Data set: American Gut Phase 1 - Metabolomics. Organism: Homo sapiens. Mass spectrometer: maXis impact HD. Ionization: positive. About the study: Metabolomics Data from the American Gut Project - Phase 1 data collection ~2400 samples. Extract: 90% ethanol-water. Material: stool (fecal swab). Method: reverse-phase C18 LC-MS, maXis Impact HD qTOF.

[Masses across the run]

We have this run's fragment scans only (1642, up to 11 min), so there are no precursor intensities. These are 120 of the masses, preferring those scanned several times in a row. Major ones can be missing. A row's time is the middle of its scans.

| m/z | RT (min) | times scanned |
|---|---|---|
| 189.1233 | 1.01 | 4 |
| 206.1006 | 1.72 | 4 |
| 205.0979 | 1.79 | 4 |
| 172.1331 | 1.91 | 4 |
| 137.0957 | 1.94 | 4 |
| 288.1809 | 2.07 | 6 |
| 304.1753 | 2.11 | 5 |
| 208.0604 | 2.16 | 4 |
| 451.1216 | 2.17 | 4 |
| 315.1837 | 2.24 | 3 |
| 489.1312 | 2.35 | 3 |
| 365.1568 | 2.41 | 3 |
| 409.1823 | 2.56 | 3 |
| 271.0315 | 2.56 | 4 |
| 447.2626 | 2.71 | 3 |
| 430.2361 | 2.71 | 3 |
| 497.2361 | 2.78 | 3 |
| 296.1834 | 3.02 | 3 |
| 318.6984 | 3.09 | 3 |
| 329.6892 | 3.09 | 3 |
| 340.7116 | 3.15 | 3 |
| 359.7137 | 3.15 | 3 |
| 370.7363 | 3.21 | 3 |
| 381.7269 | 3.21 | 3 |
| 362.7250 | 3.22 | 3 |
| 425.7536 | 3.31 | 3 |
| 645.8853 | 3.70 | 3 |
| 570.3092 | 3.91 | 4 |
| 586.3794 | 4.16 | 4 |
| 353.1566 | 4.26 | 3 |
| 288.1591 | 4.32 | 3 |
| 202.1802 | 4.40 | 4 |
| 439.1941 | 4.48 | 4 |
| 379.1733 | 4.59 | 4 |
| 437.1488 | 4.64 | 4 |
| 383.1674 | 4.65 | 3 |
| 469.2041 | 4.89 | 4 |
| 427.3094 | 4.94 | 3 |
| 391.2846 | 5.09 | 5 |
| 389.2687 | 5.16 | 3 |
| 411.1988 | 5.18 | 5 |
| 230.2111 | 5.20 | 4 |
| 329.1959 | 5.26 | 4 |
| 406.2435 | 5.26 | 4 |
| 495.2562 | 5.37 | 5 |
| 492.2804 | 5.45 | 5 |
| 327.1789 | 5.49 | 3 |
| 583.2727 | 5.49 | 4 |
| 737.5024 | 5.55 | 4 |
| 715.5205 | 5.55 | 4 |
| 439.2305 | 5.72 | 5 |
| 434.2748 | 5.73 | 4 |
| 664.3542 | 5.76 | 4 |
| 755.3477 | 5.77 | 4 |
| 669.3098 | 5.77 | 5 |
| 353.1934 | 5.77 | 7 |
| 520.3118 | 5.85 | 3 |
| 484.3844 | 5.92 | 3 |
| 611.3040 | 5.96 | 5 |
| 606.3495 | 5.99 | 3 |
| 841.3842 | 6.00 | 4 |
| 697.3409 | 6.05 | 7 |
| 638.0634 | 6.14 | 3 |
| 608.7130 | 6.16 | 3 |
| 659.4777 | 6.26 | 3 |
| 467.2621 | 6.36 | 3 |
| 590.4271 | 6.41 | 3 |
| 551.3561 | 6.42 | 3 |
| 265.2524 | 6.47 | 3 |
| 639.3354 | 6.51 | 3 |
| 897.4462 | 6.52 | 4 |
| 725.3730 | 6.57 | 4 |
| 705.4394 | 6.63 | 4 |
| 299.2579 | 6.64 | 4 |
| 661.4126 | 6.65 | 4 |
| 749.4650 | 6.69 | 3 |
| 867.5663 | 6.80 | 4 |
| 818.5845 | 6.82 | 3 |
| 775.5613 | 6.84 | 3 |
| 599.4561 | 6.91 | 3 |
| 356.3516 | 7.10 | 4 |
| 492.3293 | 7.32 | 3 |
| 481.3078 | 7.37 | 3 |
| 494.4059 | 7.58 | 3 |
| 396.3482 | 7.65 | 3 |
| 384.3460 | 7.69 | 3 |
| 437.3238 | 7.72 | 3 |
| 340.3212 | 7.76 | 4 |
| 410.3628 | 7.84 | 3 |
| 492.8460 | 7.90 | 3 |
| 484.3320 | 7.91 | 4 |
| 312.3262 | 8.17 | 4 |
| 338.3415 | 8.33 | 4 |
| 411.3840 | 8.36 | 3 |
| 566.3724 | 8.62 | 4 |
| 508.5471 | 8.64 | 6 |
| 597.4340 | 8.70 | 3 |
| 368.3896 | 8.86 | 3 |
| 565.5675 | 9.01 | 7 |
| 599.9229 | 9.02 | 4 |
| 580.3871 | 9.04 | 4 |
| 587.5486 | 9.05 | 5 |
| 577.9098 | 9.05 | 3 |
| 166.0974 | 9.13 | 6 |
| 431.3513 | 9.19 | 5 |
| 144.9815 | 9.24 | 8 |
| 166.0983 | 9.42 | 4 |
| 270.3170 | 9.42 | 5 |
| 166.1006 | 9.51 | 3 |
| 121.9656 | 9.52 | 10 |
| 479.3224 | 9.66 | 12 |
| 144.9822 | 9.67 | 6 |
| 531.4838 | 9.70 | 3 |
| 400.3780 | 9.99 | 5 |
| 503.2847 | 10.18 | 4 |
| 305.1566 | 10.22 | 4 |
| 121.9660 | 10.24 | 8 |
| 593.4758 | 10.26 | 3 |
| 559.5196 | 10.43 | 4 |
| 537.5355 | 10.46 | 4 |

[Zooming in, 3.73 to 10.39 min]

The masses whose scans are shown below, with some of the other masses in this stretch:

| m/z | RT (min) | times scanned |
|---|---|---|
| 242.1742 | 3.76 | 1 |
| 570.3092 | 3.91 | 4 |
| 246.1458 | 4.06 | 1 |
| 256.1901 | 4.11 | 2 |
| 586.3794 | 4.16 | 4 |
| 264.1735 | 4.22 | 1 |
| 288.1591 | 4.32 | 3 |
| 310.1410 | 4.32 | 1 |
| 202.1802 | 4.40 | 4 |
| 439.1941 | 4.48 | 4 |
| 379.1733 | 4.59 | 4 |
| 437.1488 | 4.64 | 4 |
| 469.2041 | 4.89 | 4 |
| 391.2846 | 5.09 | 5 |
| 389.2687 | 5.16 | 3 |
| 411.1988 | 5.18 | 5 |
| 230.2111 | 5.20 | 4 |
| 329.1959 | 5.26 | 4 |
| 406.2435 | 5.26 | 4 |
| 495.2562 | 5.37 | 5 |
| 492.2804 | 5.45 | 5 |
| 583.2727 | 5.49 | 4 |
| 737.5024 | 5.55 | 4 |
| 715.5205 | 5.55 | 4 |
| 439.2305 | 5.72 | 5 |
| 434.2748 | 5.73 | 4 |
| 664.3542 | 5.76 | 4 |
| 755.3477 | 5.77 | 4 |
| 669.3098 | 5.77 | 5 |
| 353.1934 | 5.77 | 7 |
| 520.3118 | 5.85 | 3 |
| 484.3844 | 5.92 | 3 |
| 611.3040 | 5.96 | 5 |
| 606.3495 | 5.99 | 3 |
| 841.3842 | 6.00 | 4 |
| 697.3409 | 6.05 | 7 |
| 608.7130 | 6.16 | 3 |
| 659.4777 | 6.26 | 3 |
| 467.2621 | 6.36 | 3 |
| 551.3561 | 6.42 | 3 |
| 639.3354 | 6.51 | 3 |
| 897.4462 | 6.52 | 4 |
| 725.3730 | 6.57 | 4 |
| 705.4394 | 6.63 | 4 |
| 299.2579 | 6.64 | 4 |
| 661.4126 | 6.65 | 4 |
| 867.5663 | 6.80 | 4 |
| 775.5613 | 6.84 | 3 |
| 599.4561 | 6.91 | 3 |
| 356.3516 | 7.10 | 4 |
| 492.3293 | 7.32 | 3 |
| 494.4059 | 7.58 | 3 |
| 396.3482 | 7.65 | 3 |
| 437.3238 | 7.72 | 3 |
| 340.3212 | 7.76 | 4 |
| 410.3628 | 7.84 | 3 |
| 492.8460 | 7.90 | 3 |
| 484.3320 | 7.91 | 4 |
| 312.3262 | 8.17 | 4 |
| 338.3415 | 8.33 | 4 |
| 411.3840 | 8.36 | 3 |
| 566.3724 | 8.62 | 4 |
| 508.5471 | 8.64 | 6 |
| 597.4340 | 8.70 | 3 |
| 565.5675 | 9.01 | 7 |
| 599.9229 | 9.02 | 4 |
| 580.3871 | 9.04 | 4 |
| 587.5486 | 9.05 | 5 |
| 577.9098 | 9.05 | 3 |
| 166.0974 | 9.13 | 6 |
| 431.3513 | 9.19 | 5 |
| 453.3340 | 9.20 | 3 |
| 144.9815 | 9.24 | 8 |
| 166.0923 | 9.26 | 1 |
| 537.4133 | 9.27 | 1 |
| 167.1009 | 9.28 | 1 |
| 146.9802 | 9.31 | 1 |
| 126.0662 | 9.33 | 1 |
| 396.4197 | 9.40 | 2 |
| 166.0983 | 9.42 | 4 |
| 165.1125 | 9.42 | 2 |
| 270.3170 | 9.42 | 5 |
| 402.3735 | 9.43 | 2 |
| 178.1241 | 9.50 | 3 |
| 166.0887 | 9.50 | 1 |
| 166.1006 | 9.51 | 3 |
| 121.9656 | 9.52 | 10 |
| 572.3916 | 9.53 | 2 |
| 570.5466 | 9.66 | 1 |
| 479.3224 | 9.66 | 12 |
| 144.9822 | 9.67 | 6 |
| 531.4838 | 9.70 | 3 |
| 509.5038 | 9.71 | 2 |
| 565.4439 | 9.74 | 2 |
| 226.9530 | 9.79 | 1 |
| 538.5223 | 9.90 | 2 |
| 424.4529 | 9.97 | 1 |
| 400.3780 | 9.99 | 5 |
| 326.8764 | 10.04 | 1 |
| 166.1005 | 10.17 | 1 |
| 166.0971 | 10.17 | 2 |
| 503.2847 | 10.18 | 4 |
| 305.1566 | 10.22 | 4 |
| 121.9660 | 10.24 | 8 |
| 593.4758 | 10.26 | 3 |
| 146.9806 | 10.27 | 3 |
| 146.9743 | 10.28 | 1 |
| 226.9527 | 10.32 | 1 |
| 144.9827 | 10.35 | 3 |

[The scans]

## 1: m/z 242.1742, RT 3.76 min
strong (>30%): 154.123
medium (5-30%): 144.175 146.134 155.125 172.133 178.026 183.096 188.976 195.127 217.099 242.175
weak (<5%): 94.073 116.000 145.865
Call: Best ion formula, uncertain: C13H24NO3+.

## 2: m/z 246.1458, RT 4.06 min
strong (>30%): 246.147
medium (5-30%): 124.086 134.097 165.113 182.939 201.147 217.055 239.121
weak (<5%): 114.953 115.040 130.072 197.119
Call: Best ion formula, uncertain: C13H21NNaO2+. This ion alone may not settle the call.

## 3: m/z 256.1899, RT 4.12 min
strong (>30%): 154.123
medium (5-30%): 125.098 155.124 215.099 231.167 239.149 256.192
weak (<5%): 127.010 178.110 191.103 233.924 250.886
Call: Best ion formula, uncertain: C14H26NO3+. A better scan would help confirm this.

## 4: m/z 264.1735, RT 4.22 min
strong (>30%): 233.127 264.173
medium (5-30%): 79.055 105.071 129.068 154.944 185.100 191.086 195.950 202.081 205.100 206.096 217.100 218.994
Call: Neutral losses: C3H9N to 205.100. C19H22N+; most likely C19H21N as [M+H]+. No structure assigned.

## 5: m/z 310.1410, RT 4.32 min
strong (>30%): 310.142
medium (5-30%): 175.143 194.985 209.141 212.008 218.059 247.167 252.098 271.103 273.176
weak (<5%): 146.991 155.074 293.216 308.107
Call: Ion formula C17H21NNaO3+; adduct and structure open. This ion alone may not settle the call.

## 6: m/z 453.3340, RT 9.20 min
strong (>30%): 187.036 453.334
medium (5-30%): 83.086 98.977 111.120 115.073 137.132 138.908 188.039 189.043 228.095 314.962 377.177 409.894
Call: Best ion formula, uncertain: C30H45O3+. A better scan would help confirm this. Much of the strong signal is not assigned to this ion.

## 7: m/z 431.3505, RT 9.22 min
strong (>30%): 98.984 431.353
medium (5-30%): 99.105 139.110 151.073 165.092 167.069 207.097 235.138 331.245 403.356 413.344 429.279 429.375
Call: Best ion formula, uncertain: C28H47O3+. A better scan would help confirm this. Much of the strong signal is not assigned to this ion.

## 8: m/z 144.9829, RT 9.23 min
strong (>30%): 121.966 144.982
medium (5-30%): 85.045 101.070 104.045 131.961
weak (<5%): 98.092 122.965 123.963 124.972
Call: Reads as inorganic or metal-containing ion.

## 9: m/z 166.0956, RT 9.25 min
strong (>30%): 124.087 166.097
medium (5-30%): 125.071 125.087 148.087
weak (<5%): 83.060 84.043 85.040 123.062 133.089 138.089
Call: C8H12N3O+; most likely C8H11N3O as [M+H]+. No structure assigned.
Ranked candidates for C8H11N3O [M+H]+: CC(=O)Nc1ccc(C)c(N)n1 (in silico): 0.08; CC(=O)Nc1cc(C)cc(N)n1 (in silico): 0.04; CC(=O)Nc1nc(N)ccc1C (in silico): 0.03; not listed: 0.85

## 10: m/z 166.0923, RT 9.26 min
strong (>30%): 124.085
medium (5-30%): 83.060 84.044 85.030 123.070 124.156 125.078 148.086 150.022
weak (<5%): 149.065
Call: Small ions: 84.044 C4H6NO+.

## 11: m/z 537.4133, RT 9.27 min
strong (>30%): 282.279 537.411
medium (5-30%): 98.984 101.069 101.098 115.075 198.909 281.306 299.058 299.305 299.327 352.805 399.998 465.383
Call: Best ion formula, uncertain: C30H58NaO6+. This ion alone may not settle the call.

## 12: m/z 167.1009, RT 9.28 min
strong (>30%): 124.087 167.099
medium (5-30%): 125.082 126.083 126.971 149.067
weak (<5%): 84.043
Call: C8H12N3O+; most likely C8H11N3O as [M+H]+. No structure assigned. Class: Organonitrogen compounds. What was isolated is the M+1 isotope of that ion.

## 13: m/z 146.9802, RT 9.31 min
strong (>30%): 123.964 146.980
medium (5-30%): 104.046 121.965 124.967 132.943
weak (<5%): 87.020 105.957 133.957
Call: Reads as inorganic or metal-containing ion.

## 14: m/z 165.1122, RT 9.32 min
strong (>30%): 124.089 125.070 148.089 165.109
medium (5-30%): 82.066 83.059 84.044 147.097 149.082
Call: Small ions: 83.059 C4H7N2+.

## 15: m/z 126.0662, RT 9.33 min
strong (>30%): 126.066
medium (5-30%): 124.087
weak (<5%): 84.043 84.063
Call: Best ion formula, uncertain: C5H8N3O+.

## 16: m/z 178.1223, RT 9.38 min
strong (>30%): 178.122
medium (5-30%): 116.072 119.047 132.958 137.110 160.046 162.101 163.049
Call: Ion formula C11H16NO+; adduct and structure open. A better scan would help confirm this.

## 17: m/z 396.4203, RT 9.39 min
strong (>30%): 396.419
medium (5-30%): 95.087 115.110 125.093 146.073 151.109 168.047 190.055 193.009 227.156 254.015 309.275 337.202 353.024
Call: Best ion formula, uncertain: C26H54NO+. A better scan would help confirm this.

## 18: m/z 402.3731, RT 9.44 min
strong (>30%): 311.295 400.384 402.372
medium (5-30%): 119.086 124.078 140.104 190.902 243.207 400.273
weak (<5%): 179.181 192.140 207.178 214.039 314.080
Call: Best ion formula, uncertain: C27H48NO+. A better scan would help confirm this.

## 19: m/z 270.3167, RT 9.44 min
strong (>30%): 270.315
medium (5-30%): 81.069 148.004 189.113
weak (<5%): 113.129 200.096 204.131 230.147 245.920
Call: Best ion formula, uncertain: C18H40N+. A better scan would help confirm this.

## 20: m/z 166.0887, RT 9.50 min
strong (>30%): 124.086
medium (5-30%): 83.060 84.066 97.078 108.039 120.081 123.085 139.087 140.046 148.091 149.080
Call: No confident match or formula.

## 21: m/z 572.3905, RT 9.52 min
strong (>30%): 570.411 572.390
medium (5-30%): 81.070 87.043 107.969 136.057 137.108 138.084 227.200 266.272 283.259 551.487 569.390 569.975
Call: Small ions: 137.108 C8H13N2+, 87.043 C4H7O2+, 81.070 C6H9+.

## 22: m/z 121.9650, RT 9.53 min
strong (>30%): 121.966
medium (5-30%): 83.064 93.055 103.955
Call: Reads as inorganic or metal-containing ion. A better scan would help confirm this.

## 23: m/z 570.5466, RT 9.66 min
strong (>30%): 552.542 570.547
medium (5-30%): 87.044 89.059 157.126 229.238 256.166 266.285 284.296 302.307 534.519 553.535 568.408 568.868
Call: Best ion formula, uncertain: C35H72NO4+.

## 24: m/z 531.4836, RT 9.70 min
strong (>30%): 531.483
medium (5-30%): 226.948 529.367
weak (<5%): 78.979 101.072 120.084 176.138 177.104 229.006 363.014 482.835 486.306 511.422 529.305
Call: Best ion formula, uncertain: C32H64N2NaO2+. This ion alone may not settle the call.

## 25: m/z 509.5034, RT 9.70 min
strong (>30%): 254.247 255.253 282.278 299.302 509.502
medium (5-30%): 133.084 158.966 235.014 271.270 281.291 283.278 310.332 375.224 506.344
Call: Best ion formula, uncertain: C32H65N2O2+. Class: Fatty Acyls.
Ranked candidates for C32H64N2O2 [M+H]+: N-[2-(tetradecanoylamino)ethyl]hexadecanamide, CCCCCCCCCCCCCCCC(=O)NCCNC(=O)CCCCCCCCCCCCC: 0.14; N-[4-(tetradecanoylamino)butyl]tetradecanamide, CCCCCCCCCCCCCC(=O)NCCCCNC(=O)CCCCCCCCCCCCC: 0.05; not listed: 0.81

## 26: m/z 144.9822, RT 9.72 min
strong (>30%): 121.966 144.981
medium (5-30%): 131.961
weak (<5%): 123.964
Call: Reads as inorganic or metal-containing ion.

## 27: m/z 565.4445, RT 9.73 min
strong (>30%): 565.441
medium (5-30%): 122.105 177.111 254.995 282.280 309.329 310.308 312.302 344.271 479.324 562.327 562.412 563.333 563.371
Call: Best ion formula, uncertain: C32H62NaO6+. This ion alone may not settle the call.

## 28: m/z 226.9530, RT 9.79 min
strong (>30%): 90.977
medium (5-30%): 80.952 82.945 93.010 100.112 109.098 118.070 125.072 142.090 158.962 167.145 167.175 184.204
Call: Reads as salt cluster ion.

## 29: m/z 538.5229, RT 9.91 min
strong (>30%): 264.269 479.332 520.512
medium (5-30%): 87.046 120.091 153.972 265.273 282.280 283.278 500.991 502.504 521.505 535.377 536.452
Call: Neutral losses: H2O to 520.512. Ion formula C34H68NO3+; adduct and structure open. A better scan would help confirm this.

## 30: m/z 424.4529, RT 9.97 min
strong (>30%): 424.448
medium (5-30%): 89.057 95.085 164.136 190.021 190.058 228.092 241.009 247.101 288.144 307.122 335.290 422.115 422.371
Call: Best ion formula, uncertain: C28H58NO+. A better scan would help confirm this.

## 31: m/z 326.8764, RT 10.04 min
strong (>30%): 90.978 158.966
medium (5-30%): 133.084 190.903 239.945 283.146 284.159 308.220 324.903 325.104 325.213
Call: Reads as inorganic or metal-containing ion.

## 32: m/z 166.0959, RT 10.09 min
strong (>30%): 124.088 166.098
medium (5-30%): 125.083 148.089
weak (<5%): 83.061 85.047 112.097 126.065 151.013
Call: C8H12N3O+; most likely C8H11N3O as [M+H]+. No structure assigned.
Ranked candidates for C8H11N3O [M+H]+: CC(=O)Nc1ccc(C)c(N)n1 (in silico): 0.08; CC(=O)Nc1cc(C)cc(N)n1 (in silico): 0.04; CC(=O)Nc1nc(N)ccc1C (in silico): 0.03; not listed: 0.85

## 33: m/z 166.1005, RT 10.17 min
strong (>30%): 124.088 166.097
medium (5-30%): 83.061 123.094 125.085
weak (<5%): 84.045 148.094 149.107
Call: Neutral losses: HNCO to 123.094.

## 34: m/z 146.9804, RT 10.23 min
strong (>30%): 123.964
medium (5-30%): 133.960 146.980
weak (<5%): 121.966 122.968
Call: Reads as inorganic or metal-containing ion.

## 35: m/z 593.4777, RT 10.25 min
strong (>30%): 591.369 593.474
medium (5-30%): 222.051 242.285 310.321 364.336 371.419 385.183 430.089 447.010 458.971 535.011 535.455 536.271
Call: Best ion formula, uncertain: C36H65O6+. A better scan would help confirm this.

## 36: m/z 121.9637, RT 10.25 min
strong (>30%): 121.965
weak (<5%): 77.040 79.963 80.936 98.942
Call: Reads as inorganic or metal-containing ion.

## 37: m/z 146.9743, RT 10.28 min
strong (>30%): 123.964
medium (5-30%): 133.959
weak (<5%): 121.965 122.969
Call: Reads as inorganic or metal-containing ion.

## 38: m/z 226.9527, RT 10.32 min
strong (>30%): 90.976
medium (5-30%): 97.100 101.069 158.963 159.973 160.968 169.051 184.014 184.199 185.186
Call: Reads as salt cluster ion.

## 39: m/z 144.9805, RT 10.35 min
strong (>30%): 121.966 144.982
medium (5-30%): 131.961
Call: Reads as inorganic or metal-containing ion.

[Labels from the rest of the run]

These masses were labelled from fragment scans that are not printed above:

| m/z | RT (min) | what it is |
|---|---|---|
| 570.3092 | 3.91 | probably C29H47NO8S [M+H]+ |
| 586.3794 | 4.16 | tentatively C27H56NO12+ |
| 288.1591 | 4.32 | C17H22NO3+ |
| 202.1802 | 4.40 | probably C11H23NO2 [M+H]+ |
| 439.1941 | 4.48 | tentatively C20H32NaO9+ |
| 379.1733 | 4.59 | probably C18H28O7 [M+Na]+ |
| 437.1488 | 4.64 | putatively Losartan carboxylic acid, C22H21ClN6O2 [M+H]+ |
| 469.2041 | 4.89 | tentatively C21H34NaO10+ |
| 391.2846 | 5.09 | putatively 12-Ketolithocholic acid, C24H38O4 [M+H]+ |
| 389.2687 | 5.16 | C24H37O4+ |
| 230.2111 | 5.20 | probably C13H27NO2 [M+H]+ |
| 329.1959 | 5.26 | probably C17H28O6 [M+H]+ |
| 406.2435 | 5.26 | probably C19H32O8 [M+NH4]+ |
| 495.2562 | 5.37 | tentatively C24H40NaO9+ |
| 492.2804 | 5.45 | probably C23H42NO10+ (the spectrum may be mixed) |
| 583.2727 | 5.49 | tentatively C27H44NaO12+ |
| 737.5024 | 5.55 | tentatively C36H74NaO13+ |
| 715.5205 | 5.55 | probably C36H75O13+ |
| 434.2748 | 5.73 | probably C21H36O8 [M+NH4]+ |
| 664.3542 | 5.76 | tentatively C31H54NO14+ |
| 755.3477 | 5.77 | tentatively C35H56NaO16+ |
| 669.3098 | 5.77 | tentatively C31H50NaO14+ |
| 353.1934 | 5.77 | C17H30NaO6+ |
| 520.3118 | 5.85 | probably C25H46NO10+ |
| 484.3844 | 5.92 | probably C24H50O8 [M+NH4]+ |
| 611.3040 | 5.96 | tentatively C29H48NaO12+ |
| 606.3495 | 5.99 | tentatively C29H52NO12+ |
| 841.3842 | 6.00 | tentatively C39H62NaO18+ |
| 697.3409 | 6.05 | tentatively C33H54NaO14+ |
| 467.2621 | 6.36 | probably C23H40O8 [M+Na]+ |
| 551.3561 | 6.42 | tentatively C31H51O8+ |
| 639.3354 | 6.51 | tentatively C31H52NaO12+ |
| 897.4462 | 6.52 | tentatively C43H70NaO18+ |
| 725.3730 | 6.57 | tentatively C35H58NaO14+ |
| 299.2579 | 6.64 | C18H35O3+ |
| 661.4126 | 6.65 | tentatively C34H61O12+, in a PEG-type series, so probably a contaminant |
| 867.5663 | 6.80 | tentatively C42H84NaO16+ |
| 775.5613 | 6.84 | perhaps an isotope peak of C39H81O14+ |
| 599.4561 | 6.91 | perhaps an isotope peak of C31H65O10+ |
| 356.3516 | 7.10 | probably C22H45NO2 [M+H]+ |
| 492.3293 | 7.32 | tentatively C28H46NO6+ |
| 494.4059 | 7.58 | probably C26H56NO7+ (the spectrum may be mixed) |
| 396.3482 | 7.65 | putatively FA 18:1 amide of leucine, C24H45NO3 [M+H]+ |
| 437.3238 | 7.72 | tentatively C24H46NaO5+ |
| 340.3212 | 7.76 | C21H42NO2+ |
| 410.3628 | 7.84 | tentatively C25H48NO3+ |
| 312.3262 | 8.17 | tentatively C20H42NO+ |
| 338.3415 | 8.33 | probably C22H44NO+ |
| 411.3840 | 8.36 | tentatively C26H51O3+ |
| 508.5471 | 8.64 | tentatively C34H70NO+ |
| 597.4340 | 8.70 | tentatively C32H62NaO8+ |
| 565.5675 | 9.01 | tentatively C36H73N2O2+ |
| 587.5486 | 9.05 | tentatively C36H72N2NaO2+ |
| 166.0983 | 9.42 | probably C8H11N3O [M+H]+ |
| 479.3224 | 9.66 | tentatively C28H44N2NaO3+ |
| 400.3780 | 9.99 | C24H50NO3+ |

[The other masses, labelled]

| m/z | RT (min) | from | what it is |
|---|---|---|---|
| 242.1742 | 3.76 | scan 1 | tentatively C13H24NO3+ |
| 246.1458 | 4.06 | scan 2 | tentatively C13H21NNaO2+ |
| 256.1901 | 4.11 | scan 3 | tentatively C14H26NO3+ |
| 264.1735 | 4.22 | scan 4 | probably C19H21N [M+H]+ |
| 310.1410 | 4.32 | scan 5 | probably C17H21NNaO3+ |
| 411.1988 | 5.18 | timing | probably [M+Na]+ of the molecule that gives 406.2435 (C19H32O8) |
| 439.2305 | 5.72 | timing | probably [M+Na]+ of the molecule that gives 434.2748 (C21H36O8) |
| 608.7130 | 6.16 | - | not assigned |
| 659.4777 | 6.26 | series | likely an ethoxylated polymer, one of a series 44.026 Da apart in neutral mass |
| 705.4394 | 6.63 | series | likely an ethoxylated polymer, one of a series 44.026 Da apart in neutral mass |
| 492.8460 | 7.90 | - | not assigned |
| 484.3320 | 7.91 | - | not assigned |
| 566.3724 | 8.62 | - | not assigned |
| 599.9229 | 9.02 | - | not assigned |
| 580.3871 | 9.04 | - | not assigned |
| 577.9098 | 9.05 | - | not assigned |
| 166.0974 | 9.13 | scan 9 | probably C8H11N3O [M+H]+ |
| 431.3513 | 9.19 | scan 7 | tentatively C28H47O3+ (the spectrum may be mixed) |
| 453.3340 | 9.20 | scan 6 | tentatively C30H45O3+ (the spectrum may be mixed) |
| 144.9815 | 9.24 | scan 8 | probably an inorganic or metal-containing ion |
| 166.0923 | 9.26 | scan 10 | not assigned |
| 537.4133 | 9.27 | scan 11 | tentatively C30H58NaO6+ |
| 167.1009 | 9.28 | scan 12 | perhaps an isotope peak of C8H12N3O+ |
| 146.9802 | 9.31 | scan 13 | probably an inorganic or metal-containing ion |
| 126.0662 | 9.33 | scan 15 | tentatively C5H8N3O+ |
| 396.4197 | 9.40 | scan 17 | tentatively C26H54NO+ |
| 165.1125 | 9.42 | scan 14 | not assigned |
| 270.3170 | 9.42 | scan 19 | tentatively C18H40N+ |
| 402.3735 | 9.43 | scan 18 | tentatively C27H48NO+ |
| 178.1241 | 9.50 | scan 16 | probably C11H16NO+ |
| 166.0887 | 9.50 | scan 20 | not assigned |
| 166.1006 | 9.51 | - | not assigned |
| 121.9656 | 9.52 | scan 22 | probably an inorganic or metal-containing ion |
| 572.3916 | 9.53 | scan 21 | not assigned |
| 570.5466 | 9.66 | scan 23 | tentatively C35H72NO4+ |
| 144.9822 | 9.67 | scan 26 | probably an inorganic or metal-containing ion |
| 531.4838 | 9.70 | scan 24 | tentatively C32H64N2NaO2+ |
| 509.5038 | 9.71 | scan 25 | tentatively C32H65N2O2+ |
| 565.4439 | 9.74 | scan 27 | tentatively C32H62NaO6+ |
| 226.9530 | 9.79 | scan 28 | probably a salt cluster ion |
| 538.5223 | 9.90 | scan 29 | probably C34H68NO3+ |
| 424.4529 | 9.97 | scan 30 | tentatively C28H58NO+ |
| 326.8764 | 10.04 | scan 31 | probably an inorganic or metal-containing ion |
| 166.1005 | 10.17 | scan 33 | not assigned |
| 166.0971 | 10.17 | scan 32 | probably C8H11N3O [M+H]+ |
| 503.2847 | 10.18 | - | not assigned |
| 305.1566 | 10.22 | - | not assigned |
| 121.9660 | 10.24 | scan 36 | probably an inorganic or metal-containing ion |
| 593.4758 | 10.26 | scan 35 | tentatively C36H65O6+ |
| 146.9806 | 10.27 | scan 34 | probably an inorganic or metal-containing ion |
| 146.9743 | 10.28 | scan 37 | probably an inorganic or metal-containing ion |
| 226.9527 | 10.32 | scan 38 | probably a salt cluster ion |
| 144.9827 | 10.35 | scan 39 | probably an inorganic or metal-containing ion |

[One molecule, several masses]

- At 5.26 min, 2 masses probably come from one molecule, C19H32O8: 406.2435 [M+NH4]+ and 411.1988 [M+Na]+.
- At 5.73 min, 2 masses probably come from one molecule, C21H36O8: 434.2748 [M+NH4]+ and 439.2305 [M+Na]+.